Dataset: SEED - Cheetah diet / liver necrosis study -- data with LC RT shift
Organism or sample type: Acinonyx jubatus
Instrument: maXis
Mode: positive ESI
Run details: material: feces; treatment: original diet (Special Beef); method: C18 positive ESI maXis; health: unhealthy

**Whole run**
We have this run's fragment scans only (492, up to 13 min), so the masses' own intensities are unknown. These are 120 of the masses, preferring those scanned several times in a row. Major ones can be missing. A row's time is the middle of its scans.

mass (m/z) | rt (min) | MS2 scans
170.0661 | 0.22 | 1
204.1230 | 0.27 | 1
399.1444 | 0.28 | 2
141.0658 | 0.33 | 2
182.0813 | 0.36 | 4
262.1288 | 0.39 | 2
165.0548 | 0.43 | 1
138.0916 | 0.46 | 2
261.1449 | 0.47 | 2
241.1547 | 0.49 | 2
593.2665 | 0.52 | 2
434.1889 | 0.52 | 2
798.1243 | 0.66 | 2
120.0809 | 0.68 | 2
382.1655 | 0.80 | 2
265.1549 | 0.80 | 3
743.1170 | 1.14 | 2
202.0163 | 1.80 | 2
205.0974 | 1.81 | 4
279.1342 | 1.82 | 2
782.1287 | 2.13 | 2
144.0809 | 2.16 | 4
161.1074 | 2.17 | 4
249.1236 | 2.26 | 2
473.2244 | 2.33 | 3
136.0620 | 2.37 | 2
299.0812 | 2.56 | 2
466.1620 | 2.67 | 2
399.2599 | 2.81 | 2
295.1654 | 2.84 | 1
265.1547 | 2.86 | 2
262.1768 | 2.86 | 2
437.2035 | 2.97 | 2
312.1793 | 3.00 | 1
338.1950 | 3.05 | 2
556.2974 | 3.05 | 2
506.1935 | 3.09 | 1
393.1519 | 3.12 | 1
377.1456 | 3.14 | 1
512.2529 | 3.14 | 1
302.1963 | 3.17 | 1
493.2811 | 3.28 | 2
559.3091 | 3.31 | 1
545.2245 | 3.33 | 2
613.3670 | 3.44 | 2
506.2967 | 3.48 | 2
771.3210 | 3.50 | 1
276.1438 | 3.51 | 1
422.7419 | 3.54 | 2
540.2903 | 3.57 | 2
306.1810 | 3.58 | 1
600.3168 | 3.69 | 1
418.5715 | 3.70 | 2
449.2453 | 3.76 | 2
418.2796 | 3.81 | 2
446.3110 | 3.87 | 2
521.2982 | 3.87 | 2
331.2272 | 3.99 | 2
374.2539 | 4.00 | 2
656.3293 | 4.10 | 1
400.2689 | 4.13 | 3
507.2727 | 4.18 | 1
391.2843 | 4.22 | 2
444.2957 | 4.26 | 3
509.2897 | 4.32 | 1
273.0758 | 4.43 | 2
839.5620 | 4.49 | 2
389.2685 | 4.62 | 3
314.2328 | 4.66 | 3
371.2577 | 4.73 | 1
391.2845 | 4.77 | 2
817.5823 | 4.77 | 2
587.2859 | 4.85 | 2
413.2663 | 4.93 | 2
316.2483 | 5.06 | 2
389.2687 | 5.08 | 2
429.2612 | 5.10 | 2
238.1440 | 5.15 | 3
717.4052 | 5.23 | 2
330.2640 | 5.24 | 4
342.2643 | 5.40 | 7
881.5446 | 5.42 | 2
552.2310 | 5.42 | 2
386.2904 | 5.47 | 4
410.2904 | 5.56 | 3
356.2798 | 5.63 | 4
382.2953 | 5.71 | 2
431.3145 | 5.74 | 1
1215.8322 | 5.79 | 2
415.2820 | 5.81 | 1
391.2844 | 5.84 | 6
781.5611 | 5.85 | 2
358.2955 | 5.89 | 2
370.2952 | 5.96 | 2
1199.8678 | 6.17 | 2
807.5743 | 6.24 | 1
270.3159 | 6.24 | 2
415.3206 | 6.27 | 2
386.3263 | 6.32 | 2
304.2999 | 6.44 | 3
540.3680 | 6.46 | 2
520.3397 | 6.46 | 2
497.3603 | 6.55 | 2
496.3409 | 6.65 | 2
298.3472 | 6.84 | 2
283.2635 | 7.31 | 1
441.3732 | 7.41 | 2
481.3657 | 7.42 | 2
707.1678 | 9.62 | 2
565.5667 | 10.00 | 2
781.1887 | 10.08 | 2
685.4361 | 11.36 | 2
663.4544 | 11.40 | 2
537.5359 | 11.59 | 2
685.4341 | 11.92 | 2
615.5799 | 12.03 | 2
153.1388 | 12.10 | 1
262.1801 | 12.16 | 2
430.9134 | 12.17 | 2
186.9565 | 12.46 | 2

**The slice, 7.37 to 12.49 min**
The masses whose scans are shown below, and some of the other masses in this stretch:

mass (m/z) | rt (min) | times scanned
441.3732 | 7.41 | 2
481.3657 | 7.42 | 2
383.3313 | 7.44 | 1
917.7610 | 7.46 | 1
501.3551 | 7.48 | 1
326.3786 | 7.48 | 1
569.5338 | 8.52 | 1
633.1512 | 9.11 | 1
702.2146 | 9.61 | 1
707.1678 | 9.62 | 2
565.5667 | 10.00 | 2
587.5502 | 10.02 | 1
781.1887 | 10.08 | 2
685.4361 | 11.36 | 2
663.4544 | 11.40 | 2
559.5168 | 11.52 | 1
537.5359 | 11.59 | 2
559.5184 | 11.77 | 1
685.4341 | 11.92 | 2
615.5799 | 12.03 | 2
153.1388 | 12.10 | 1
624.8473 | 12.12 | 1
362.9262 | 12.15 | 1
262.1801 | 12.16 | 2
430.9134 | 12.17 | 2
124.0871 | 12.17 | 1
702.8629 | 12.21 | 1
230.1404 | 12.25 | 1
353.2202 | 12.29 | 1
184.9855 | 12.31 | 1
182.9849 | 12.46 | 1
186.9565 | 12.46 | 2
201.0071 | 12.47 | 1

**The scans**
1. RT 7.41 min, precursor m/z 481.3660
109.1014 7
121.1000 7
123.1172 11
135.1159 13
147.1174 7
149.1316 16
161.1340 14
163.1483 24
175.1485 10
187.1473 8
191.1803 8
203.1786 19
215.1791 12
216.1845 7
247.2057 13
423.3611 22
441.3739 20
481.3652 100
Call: Assigned product ions: 441.3739 C30H49O2+, 247.2057 C17H27O+, 215.1791 C16H23+, 163.1483 C12H19+. Likely formula C30H50O3 ([M+Na]+, ion C30H50NaO3+).

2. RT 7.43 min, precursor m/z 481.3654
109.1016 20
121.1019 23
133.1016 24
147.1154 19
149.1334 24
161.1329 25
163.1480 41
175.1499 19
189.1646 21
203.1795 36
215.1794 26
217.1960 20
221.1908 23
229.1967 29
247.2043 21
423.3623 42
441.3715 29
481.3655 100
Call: Assigned ions: 423.3623 C30H47O+, 215.1794 C16H23+, 203.1795 C15H23+, 163.1480 C12H19+. Likely formula C30H50O3 ([M+Na]+, ion C30H50NaO3+).

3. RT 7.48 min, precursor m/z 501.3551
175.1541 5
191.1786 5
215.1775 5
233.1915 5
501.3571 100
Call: Tentative composition C31H49O5+. This scan alone may not settle the call.

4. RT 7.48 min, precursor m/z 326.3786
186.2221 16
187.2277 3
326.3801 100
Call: Didecyl-dimethylammonium, CCCCCCCCCC[N+](C)(C)CCCCCCCCCC or a close isomer (C22H48N, [M]+). Class: Organonitrogen compounds.

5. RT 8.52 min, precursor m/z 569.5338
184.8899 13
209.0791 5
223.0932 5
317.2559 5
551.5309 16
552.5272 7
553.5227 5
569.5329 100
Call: Likely inorganic or metal-containing ion.

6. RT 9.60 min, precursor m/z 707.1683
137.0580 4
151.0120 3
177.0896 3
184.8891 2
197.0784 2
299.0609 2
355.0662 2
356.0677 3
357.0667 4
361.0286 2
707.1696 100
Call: Likely siloxane background ion. This scan alone may not settle the call.

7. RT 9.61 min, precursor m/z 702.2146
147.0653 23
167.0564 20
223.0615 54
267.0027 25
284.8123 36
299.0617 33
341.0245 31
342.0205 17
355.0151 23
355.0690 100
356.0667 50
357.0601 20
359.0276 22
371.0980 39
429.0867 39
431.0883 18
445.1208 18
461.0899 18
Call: Likely siloxane background ion. This scan alone may not settle the call.

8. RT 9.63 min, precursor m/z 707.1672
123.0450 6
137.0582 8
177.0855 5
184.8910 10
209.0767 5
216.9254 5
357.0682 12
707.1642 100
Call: Likely siloxane background ion. This scan alone may not settle the call.

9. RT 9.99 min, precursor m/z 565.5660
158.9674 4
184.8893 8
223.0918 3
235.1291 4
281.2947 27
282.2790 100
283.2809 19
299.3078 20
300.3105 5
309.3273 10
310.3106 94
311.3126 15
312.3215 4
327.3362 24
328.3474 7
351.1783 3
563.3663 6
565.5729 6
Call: Tentative composition C36H73N2O2+. This spectrum alone may not be enough to confirm it.
Candidates for C36H72N2O2 [M+H]+, with the chance of each:
N-[2-(hexadecanoylamino)ethyl]octadecanamide, CCCCCCCCCCCCCCCCCC(=O)NCCNC(=O)CCCCCCCCCCCCCCC (0.11)
CCCCCCCCCCCCCCCC(=O)NCCN(CC)C(=O)CCCCCCCCCCCCCCC (in silico) (0.05)
none of these (0.84)

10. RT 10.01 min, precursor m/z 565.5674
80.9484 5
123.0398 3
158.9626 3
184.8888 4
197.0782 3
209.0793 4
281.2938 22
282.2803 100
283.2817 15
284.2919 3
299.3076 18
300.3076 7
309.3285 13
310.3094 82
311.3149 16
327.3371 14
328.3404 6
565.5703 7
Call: Tentative composition C36H73N2O2+. This spectrum alone may not be enough to confirm it.

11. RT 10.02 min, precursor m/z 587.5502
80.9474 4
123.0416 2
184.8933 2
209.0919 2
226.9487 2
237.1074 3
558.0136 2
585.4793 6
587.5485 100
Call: Likely inorganic or metal-containing ion. This scan alone may not settle the call.

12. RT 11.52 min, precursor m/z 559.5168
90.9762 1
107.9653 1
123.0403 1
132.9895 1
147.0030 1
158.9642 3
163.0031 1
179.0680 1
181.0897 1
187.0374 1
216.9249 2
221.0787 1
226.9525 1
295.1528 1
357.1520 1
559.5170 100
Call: Likely inorganic or metal-containing ion.

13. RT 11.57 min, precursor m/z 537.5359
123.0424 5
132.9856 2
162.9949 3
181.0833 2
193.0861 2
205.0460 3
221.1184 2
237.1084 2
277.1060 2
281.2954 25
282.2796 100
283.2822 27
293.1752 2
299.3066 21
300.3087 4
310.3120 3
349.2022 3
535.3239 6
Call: Likely formula C34H68N2O2 ([M+H]+, ion C34H69N2O2+). This scan alone may not settle the call.
Candidates for C34H68N2O2 [M+H]+, with the chance of each:
N-[2-(hexadecanoylamino)ethyl]hexadecanamide, CCCCCCCCCCCCCCCC(=O)NCCNC(=O)CCCCCCCCCCCCCCC (0.32)
2-hexyl-N-[2-(2-hexyldecanoylamino)ethyl]decanamide, CCCCCCCCC(CCCCCC)C(=O)NCCNC(=O)C(CCCCCC)CCCCCCCC (0.05)
none of these (0.63)

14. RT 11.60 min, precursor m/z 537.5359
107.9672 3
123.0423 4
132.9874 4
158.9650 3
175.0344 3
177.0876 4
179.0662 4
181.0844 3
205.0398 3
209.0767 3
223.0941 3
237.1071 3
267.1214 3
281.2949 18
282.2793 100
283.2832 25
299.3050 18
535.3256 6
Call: Likely formula C34H68N2O2 ([M+H]+, ion C34H69N2O2+). This scan alone may not settle the call.
Candidates for C34H68N2O2 [M+H]+, with the chance of each:
N-[2-(hexadecanoylamino)ethyl]hexadecanamide, CCCCCCCCCCCCCCCC(=O)NCCNC(=O)CCCCCCCCCCCCCCC (0.32)
2-hexyl-N-[2-(2-hexyldecanoylamino)ethyl]decanamide, CCCCCCCCC(CCCCCC)C(=O)NCCNC(=O)C(CCCCCC)CCCCCCCC (0.05)
none of these (0.63)

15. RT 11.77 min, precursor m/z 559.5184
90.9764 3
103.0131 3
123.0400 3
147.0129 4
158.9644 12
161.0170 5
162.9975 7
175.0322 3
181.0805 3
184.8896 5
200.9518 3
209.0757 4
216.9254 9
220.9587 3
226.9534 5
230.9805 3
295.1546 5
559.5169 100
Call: Likely inorganic or metal-containing ion. This scan alone may not settle the call.

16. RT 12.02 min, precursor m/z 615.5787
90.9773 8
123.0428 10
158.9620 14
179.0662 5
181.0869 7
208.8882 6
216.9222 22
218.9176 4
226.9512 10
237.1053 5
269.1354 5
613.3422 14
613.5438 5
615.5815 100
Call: Likely inorganic or metal-containing ion.

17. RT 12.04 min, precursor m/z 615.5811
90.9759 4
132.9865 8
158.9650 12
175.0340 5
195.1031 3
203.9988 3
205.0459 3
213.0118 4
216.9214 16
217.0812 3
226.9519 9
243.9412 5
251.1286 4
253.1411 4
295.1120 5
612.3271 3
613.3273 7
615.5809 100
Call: Likely inorganic or metal-containing ion. This scan alone may not settle the call.

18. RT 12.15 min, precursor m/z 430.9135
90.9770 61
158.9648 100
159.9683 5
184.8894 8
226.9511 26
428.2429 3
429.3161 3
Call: Likely salt cluster ion.

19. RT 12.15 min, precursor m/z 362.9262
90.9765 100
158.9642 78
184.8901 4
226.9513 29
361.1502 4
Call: Likely salt cluster ion.

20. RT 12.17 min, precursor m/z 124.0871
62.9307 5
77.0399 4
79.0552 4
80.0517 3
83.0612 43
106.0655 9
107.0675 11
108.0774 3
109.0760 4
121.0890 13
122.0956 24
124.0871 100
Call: Tentative composition C6H10N3+.

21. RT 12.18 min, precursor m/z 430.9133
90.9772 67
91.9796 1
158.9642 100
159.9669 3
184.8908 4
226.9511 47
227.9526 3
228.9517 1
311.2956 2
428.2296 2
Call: Likely salt cluster ion.

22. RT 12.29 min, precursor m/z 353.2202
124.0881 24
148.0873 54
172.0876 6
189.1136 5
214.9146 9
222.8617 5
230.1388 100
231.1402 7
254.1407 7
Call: Probably not a sample metabolite as such: magnesium adduct ion, MgC13H35N3O4S+. This scan alone may not settle the call.

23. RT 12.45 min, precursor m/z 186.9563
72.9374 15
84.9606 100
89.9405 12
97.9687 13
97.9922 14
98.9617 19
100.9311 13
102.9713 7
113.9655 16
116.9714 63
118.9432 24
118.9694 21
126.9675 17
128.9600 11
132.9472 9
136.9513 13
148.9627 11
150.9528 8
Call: Likely inorganic or metal-containing ion.

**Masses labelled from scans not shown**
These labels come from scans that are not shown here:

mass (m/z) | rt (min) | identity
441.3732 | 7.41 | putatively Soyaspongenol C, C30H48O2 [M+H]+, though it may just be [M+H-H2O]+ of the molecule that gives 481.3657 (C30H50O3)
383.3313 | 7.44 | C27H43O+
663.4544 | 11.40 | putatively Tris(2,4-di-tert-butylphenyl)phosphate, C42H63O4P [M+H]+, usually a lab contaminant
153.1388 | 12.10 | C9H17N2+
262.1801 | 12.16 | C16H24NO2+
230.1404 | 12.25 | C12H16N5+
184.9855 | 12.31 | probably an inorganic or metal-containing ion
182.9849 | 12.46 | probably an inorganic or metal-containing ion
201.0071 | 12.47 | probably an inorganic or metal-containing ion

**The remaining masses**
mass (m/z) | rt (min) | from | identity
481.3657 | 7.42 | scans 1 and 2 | probably C30H50O3 [M+Na]+
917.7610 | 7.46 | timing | probably [2M+H]+ of the molecule that gives 481.3657 (C30H50O3)
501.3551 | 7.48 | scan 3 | tentatively C31H49O5+
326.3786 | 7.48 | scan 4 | Didecyl-dimethylammonium or an isomer, C22H48N [M]+, usually a lab contaminant
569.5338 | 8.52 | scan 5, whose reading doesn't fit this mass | unknown
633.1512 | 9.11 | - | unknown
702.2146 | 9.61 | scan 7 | probably a siloxane background ion
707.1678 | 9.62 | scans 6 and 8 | probably a siloxane background ion
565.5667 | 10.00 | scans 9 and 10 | tentatively C36H73N2O2+
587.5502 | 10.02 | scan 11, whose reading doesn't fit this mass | unknown
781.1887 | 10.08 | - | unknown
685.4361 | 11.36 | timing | probably [M+Na]+ of the molecule that gives 663.4544 (putatively Tris(2,4-di-tert-butylphenyl)phosphate), usually a lab contaminant
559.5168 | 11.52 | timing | probably [M+Na]+ of the molecule that gives 537.5359 (C34H68N2O2)
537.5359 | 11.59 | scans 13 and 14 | probably C34H68N2O2 [M+H]+
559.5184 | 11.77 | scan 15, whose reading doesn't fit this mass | unknown
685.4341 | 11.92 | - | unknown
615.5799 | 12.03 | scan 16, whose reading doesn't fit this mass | unknown
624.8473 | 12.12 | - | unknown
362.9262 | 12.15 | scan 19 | probably a salt cluster ion
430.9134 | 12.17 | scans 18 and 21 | probably a salt cluster ion
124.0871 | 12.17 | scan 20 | tentatively C6H10N3+
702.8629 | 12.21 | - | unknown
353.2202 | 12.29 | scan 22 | probably a magnesium adduct ion
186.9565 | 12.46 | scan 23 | probably an inorganic or metal-containing ion

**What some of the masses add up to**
- At 7.42 min, 2 masses probably come from one molecule, C30H50O3: 481.3657 [M+Na]+ and 917.7610 [2M+H]+.
- At 11.40 min, 2 masses probably come from one molecule, putatively Tris(2,4-di-tert-butylphenyl)phosphate (C42H63O4P), usually a lab contaminant: 663.4544 [M+H]+ and 685.4361 [M+Na]+.
- At 11.59 min, 2 masses probably come from one molecule, C34H68N2O2: 537.5359 [M+H]+ and 559.5168 [M+Na]+.